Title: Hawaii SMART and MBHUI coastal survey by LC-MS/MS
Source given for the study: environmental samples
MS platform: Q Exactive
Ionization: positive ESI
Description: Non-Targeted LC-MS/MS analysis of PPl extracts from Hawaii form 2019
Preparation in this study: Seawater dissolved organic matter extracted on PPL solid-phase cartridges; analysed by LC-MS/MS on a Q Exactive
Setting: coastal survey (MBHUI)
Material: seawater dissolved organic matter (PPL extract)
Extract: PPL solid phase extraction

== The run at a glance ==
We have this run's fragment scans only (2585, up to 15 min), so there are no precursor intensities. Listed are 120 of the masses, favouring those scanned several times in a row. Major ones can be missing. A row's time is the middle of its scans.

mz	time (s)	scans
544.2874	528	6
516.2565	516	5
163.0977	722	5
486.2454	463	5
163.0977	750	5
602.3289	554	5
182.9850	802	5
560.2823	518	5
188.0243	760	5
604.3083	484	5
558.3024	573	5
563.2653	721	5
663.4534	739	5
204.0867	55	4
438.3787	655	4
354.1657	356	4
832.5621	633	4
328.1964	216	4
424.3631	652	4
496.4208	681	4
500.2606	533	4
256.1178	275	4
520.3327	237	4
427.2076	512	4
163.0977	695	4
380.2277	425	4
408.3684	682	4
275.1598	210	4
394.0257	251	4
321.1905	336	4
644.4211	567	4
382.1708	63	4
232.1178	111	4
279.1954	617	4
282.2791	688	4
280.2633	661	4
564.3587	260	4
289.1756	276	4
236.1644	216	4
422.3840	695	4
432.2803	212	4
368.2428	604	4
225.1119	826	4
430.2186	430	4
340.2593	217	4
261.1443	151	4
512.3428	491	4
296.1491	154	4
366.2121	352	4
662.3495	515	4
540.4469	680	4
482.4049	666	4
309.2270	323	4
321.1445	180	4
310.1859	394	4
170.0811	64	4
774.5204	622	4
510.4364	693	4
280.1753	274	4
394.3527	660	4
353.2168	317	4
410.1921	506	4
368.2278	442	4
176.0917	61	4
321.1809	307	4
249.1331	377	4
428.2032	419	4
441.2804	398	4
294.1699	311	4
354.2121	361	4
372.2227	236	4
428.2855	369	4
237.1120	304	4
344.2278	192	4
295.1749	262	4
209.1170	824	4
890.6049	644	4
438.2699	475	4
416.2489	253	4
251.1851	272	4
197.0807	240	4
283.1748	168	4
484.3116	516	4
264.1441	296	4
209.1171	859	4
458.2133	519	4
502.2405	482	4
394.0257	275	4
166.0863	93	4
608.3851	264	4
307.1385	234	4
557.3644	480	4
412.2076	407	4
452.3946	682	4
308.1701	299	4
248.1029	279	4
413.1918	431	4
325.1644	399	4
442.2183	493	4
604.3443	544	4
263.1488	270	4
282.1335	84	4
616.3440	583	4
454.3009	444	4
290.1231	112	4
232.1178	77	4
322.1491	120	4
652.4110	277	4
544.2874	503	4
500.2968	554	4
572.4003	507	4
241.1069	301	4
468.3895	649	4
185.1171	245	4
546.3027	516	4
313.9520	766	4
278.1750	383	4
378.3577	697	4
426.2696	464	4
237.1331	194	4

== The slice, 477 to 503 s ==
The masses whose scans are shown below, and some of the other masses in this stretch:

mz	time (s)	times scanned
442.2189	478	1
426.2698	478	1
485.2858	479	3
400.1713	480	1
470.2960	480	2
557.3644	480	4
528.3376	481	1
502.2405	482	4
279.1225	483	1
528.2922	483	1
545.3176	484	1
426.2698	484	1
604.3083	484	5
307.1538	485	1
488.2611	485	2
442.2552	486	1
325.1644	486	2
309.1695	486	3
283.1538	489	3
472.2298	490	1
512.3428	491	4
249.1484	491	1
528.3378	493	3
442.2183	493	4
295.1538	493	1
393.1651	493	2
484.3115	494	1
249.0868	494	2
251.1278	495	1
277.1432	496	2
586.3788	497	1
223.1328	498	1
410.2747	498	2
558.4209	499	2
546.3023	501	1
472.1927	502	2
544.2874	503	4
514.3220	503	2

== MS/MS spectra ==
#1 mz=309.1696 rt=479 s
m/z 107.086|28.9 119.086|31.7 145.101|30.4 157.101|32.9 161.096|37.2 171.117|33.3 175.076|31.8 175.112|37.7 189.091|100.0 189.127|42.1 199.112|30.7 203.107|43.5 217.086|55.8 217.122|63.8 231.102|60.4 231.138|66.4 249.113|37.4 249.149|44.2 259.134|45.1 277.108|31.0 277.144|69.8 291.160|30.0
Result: The ion is C17H25O5+.
Peaks:
291.160: C17H23O4+ (H2O lost)
277.144: C16H21O4+ (CH4O lost)
259.134: C16H19O3+
249.149: C15H21O3+ (C2H4O2 lost)
249.113: C14H17O4+ (C3H8O lost)
231.138: C15H19O2+ (C2H6O3 lost)
231.102: C14H15O3+
217.122: C14H17O2+ (C3H8O3 lost)
203.107: C13H15O2+ (C4H10O3 lost)
199.112: C14H15O+
189.127: C13H17O+ (C4H8O4 lost)
189.091: C12H13O2+ (C5H12O3 lost)
175.112: C12H15O+ (C5H10O4 lost)
175.076: C11H11O2+ (C6H14O3 lost)
171.117: C13H15+ (C4H10O5 lost)
161.096: C11H13O+ (C6H12O4 lost)
157.101: C12H13+ (C5H12O5 lost)
145.101: C11H13+ (C6H12O5 lost)
119.086: C9H11+ (C8H14O5 lost)
107.086: C8H11+

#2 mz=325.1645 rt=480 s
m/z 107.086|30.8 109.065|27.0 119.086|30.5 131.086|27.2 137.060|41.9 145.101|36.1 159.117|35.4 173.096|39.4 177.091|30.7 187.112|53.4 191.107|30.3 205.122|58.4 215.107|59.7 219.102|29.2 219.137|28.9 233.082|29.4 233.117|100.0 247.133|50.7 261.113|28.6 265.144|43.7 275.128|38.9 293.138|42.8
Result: Likely formula C17H24O6 ([M+H]+, ion C17H25O6+).
Peaks:
293.138: C16H21O5+ (CH4O lost)
275.128: C16H19O4+
265.144: C15H21O4+ (C2H4O2 lost)
261.113: C15H17O4+
247.133: C15H19O3+ (C2H6O3 lost)
233.117: C14H17O3+ (C3H8O3 lost)
219.102: C13H15O3+ (C4H10O3 lost)
215.107: C14H15O2+
205.122: C13H17O2+ (C4H8O4 lost)
191.107: C12H15O2+ (C5H10O4 lost)
187.112: C13H15O+ (C4H10O5 lost)
177.091: C11H13O2+ (C6H12O4 lost)
173.096: C12H13O+ (C5H12O5 lost)
159.117: C12H15+ (C5H10O6 lost)
145.101: C11H13+ (C6H12O6 lost)
137.060: C8H9O2+ (C9H16O4 lost)
131.086: C10H11+ (C7H14O6 lost)
119.086: C9H11+
109.065: C7H9O+
107.086: C8H11+

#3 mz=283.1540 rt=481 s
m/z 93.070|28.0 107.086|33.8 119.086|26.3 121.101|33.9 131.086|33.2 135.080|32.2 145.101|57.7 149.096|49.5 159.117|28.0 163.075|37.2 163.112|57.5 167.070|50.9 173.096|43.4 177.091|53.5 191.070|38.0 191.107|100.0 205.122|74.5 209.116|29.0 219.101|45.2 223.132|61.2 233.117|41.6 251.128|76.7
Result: Likely formula C15H22O5 ([M+H]+, ion C15H23O5+).
Peaks:
233.117: C14H17O3+
219.101: C13H15O3+
205.122: C13H17O2+ (C2H6O3 lost)
191.107: C12H15O2+ (C3H8O3 lost)
177.091: C11H13O2+ (C4H10O3 lost)
173.096: C12H13O+
167.070: C9H11O3+ (C6H12O2 lost)
163.112: C11H15O+ (C4H8O4 lost)
163.075: C10H11O2+ (C5H12O3 lost)
159.117: C12H15+ (C3H8O5 lost)
149.096: C10H13O+ (C5H10O4 lost)
145.101: C11H13+ (C4H10O5 lost)
135.080: C9H11O+ (C6H12O4 lost)
131.086: C10H11+ (C5H12O5 lost)
121.101: C9H13+ (C6H10O5 lost)
119.086: C9H11+ (C6H12O5 lost)
107.086: C8H11+ (C7H12O5 lost)
93.070: C7H9+ (C8H14O5 lost)

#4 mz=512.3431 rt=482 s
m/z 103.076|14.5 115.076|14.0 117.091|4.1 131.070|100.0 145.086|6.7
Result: Best ion formula, uncertain: C24H50NO10+.
Peaks:
145.086: C7H13O3+
131.070: C6H11O3+
117.091: C6H13O2+
115.076: C6H11O2+
103.076: C5H11O2+

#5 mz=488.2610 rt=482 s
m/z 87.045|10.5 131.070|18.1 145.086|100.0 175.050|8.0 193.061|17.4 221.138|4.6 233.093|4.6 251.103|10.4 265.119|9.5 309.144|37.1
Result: Fragments with one fitting formula: 145.086 C7H13O3+, 131.070 C6H11O3+, 87.045 C4H7O2+. No confident formula. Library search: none.

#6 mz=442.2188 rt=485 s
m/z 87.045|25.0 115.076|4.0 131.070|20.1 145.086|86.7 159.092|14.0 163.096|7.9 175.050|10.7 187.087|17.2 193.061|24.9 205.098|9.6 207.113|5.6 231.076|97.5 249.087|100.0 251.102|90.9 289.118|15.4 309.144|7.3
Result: Fragments with one fitting formula: 131.070 C6H11O3+, 87.045 C4H7O2+. No confident formula. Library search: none.

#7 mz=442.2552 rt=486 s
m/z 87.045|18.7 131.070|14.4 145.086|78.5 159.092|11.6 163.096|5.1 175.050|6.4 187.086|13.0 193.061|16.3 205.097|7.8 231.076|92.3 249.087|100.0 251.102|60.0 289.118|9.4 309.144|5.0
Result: Fragments with one fitting formula: 131.070 C6H11O3+, 87.045 C4H7O2+. No confident formula. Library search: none.

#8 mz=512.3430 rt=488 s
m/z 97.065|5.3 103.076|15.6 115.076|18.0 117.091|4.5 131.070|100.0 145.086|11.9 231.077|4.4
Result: Best ion formula, uncertain: C24H50NO10+.
Peaks:
145.086: C7H13O3+
131.070: C6H11O3+
117.091: C6H13O2+
115.076: C6H11O2+
103.076: C5H11O2+
97.065: C6H9O+

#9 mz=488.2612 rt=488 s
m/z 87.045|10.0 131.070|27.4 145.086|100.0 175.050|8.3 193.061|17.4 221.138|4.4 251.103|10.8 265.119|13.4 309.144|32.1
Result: Fragments with one fitting formula: 145.086 C7H13O3+, 131.070 C6H11O3+, 87.045 C4H7O2+. No confident formula. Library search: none.

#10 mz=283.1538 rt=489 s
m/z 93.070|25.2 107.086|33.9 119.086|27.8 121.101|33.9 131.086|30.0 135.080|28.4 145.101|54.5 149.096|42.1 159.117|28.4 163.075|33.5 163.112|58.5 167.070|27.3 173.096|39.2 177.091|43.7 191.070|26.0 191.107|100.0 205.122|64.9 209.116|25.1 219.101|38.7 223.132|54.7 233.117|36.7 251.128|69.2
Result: Likely formula C15H22O5 ([M+H]+, ion C15H23O5+).
Peaks:
251.128: C14H19O4+ (CH4O lost)
233.117: C14H17O3+
205.122: C13H17O2+ (C2H6O3 lost)
191.107: C12H15O2+ (C3H8O3 lost)
177.091: C11H13O2+ (C4H10O3 lost)
173.096: C12H13O+
167.070: C9H11O3+ (C6H12O2 lost)
163.112: C11H15O+ (C4H8O4 lost)
163.075: C10H11O2+ (C5H12O3 lost)
159.117: C12H15+ (C3H8O5 lost)
149.096: C10H13O+ (C5H10O4 lost)
145.101: C11H13+ (C4H10O5 lost)
135.080: C9H11O+ (C6H12O4 lost)
131.086: C10H11+ (C5H12O5 lost)
121.101: C9H13+ (C6H10O5 lost)
119.086: C9H11+ (C6H12O5 lost)
107.086: C8H11+ (C7H12O5 lost)
93.070: C7H9+ (C8H14O5 lost)

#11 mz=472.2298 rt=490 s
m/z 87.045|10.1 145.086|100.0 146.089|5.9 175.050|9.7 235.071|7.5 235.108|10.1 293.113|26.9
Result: Fragments with one fitting formula: 145.086 C7H13O3+, 87.045 C4H7O2+. No confident formula. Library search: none.

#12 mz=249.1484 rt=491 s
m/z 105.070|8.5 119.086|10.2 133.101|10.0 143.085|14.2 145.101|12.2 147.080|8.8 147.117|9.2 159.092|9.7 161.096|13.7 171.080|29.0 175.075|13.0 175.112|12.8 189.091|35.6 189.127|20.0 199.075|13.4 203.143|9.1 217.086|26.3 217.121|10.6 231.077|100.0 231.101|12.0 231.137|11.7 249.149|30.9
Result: The ion is C15H21O3+.

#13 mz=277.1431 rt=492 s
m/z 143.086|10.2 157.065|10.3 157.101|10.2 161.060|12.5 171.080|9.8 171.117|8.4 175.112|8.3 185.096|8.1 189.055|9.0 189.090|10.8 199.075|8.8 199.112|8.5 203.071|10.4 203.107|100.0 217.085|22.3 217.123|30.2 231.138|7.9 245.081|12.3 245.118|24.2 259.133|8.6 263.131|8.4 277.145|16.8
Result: The ion is C16H21O4+.
Peaks:
277.145: C16H21O4+ precursor
259.133: C16H19O3+ (H2O lost)
245.118: C15H17O3+ (CH4O lost)
231.138: C15H19O2+ (CH2O2 lost)
217.123: C14H17O2+ (C2H4O2 lost)
203.107: C13H15O2+ (C3H6O2 lost)
203.071: C12H11O3+ (C4H10O lost)
199.112: C14H15O+ (C2H6O3 lost)
199.075: C13H11O2+
189.055: C11H9O3+ (C5H12O lost)
185.096: C13H13O+ (C3H8O3 lost)
175.112: C12H15O+ (C4H6O3 lost)
171.117: C13H15+ (C3H6O4 lost)
171.080: C12H11O+ (C4H10O3 lost)
161.060: C10H9O2+ (C6H12O2 lost)
157.101: C12H13+ (C4H8O4 lost)
157.065: C11H9O+ (C5H12O3 lost)
143.086: C11H11+ (C5H10O4 lost)

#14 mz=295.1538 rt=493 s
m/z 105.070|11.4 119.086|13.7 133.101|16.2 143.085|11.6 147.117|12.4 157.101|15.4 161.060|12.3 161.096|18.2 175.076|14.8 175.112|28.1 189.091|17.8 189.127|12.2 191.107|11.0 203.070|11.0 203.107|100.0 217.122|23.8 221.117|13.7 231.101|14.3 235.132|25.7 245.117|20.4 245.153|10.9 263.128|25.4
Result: The ion is C16H23O5+.
Peaks:
263.128: C15H19O4+ (CH4O lost)
245.117: C15H17O3+
217.122: C14H17O2+ (C2H6O3 lost)
203.107: C13H15O2+ (C3H8O3 lost)
191.107: C12H15O2+ (C4H8O3 lost)
189.127: C13H17O+ (C3H6O4 lost)
189.091: C12H13O2+ (C4H10O3 lost)
175.112: C12H15O+ (C4H8O4 lost)
175.076: C11H11O2+ (C5H12O3 lost)
161.096: C11H13O+ (C5H10O4 lost)
161.060: C10H9O2+ (C6H14O3 lost)
157.101: C12H13+ (C4H10O5 lost)
147.117: C11H15+ (C5H8O5 lost)
143.085: C11H11+ (C5H12O5 lost)
133.101: C10H13+ (C6H10O5 lost)
119.086: C9H11+ (C7H12O5 lost)
105.070: C8H9+ (C8H14O5 lost)

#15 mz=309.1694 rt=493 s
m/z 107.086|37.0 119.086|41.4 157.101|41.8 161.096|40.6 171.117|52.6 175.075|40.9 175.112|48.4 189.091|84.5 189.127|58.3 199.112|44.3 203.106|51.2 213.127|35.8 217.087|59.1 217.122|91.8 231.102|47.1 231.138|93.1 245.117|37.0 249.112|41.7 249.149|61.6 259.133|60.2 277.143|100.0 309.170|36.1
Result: The ion is C17H25O5+.
Peaks:
309.170: C17H25O5+ precursor
277.143: C16H21O4+ (CH4O lost)
259.133: C16H19O3+
249.149: C15H21O3+ (C2H4O2 lost)
249.112: C14H17O4+ (C3H8O lost)
245.117: C15H17O3+
231.138: C15H19O2+ (C2H6O3 lost)
231.102: C14H15O3+
217.122: C14H17O2+ (C3H8O3 lost)
213.127: C15H17O+
203.106: C13H15O2+ (C4H10O3 lost)
199.112: C14H15O+
189.127: C13H17O+ (C4H8O4 lost)
189.091: C12H13O2+ (C5H12O3 lost)
175.112: C12H15O+ (C5H10O4 lost)
175.075: C11H11O2+ (C6H14O3 lost)
171.117: C13H15+ (C4H10O5 lost)
161.096: C11H13O+ (C6H12O4 lost)
157.101: C12H13+ (C5H12O5 lost)
119.086: C9H11+ (C8H14O5 lost)
107.086: C8H11+

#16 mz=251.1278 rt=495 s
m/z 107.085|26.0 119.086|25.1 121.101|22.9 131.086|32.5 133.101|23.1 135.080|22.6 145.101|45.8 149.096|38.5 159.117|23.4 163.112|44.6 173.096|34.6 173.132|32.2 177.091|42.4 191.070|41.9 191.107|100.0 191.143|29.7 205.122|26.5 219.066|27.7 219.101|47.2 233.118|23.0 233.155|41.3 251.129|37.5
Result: Likely formula C14H18O4 ([M+H]+, ion C14H19O4+).
Peaks:
251.129: C14H19O4+ precursor
233.118: C14H17O3+ (H2O lost)
219.101: C13H15O3+ (CH4O lost)
205.122: C13H17O2+ (CH2O2 lost)
191.107: C12H15O2+ (C2H4O2 lost)
191.070: C11H11O3+ (C3H8O lost)
177.091: C11H13O2+ (C3H6O2 lost)
173.132: C13H17+ (CH2O4 lost)
173.096: C12H13O+ (C2H6O3 lost)
163.112: C11H15O+ (C3H4O3 lost)
159.117: C12H15+ (C2H4O4 lost)
149.096: C10H13O+ (C4H6O3 lost)
145.101: C11H13+ (C3H6O4 lost)
135.080: C9H11O+ (C5H8O3 lost)
133.101: C10H13+ (C4H6O4 lost)
131.086: C10H11+ (C4H8O4 lost)
121.101: C9H13+ (C5H6O4 lost)
119.086: C9H11+ (C5H8O4 lost)

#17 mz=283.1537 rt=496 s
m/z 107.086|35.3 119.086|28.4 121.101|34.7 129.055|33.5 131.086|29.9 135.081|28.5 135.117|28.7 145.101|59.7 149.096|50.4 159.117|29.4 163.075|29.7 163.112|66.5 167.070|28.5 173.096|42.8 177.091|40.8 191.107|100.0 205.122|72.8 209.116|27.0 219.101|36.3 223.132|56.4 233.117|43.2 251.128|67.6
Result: Likely formula C15H22O5 ([M+H]+, ion C15H23O5+).
Peaks:
251.128: C14H19O4+ (CH4O lost)
233.117: C14H17O3+
219.101: C13H15O3+
205.122: C13H17O2+ (C2H6O3 lost)
191.107: C12H15O2+ (C3H8O3 lost)
177.091: C11H13O2+ (C4H10O3 lost)
173.096: C12H13O+
167.070: C9H11O3+ (C6H12O2 lost)
163.112: C11H15O+ (C4H8O4 lost)
163.075: C10H11O2+ (C5H12O3 lost)
159.117: C12H15+ (C3H8O5 lost)
149.096: C10H13O+ (C5H10O4 lost)
145.101: C11H13+ (C4H10O5 lost)
135.117: C10H15+ (C5H8O5 lost)
135.081: C9H11O+ (C6H12O4 lost)
131.086: C10H11+ (C5H12O5 lost)
129.055: C6H9O3+ (C9H14O2 lost)
121.101: C9H13+ (C6H10O5 lost)
119.086: C9H11+ (C6H12O5 lost)
107.086: C8H11+ (C7H12O5 lost)

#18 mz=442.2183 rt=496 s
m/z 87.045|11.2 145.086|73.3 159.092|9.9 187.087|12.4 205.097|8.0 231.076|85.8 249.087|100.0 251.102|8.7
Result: Fragments with one fitting formula: 145.086 C7H13O3+, 87.045 C4H7O2+. No confident formula. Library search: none.

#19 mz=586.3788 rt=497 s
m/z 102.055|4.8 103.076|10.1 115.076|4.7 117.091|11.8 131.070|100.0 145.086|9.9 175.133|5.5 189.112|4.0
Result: Likely formula C27H52O12 ([M+NH4]+, ion C27H56NO12+).
Peaks:
189.112: C9H17O4+
175.133: C9H19O3+
145.086: C7H13O3+
131.070: C6H11O3+
117.091: C6H13O2+
115.076: C6H11O2+
103.076: C5H11O2+

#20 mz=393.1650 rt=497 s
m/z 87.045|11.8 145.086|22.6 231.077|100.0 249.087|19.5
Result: Fragments with one fitting formula: 145.086 C7H13O3+, 87.045 C4H7O2+. Tentative formulas, best first: C19H25N2O7+, score 0.47. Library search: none.

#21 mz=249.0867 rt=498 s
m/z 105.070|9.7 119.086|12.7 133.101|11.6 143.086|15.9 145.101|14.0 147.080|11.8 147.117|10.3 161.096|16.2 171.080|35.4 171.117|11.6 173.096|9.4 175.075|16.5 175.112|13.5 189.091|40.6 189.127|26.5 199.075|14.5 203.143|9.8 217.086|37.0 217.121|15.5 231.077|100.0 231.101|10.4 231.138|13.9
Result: Best ion formula, uncertain: C12H13N2O4+.

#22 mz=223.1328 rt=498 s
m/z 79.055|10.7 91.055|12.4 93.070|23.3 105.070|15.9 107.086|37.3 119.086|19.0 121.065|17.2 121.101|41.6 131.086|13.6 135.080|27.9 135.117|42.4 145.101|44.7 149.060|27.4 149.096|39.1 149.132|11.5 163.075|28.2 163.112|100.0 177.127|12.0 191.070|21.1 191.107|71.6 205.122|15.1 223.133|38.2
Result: The ion is C13H19O3+.
Peaks:
223.133: C13H19O3+ precursor
205.122: C13H17O2+ (H2O lost)
191.107: C12H15O2+ (CH4O lost)
177.127: C12H17O+ (CH2O2 lost)
163.112: C11H15O+ (C2H4O2 lost)
163.075: C10H11O2+ (C3H8O lost)
149.132: C11H17+ (C2H2O3 lost)
149.096: C10H13O+ (C3H6O2 lost)
149.060: C9H9O2+ (C4H10O lost)
145.101: C11H13+ (C2H6O3 lost)
135.117: C10H15+ (C3H4O3 lost)
135.080: C9H11O+ (C4H8O2 lost)
131.086: C10H11+ (C3H8O3 lost)
121.101: C9H13+ (C4H6O3 lost)
121.065: C8H9O+ (C5H10O2 lost)
119.086: C9H11+ (C4H8O3 lost)
107.086: C8H11+ (C5H8O3 lost)
105.070: C8H9+ (C5H10O3 lost)
93.070: C7H9+ (C6H10O3 lost)
91.055: C7H7+ (C6H12O3 lost)
79.055: C6H7+ (C7H12O3 lost)

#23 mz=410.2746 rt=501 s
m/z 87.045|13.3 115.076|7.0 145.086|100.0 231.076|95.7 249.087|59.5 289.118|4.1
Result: Fragments with one fitting formula: 145.086 C7H13O3+, 115.076 C6H11O2+, 87.045 C4H7O2+. No confident formula. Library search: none.

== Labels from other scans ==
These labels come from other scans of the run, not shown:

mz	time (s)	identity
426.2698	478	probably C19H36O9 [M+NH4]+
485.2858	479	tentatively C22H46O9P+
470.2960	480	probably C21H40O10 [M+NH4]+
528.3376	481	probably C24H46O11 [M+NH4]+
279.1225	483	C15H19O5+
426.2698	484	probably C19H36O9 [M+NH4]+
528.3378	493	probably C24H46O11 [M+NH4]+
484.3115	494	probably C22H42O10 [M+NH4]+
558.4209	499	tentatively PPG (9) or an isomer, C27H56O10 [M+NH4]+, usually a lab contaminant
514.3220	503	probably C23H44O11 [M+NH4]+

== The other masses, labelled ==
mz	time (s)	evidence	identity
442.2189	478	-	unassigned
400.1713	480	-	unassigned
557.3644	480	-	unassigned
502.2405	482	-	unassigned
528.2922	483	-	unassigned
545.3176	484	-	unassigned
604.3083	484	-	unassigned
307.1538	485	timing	probably [M+H-H2O]+ of the molecule that gives 325.1644 (C17H24O6)
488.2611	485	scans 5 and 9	unassigned
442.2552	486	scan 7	unassigned
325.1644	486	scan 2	probably C17H24O6 [M+H]+
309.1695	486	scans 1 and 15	C17H25O5+
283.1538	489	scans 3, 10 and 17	probably C15H22O5 [M+H]+
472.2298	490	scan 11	unassigned
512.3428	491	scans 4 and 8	tentatively C24H50NO10+
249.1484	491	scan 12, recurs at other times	probably C15H21O3+ (perhaps background, or a peak's tail)
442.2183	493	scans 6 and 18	unassigned
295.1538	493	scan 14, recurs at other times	C16H23O5+ (perhaps background, or a peak's tail)
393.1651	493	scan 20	unassigned
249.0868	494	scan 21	tentatively C12H13N2O4+
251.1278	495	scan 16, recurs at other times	probably C14H18O4 [M+H]+ (perhaps background, or a peak's tail)
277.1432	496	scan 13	C16H21O4+
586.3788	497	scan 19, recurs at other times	probably C27H52O12 [M+NH4]+ (perhaps background, or a peak's tail)
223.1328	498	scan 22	C13H19O3+
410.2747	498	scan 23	unassigned
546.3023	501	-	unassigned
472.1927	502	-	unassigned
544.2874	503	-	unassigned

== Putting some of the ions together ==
- At 486 s, 2 masses probably come from one molecule, C17H24O6: 325.1644 [M+H]+ and 307.1538 [M+H-H2O]+.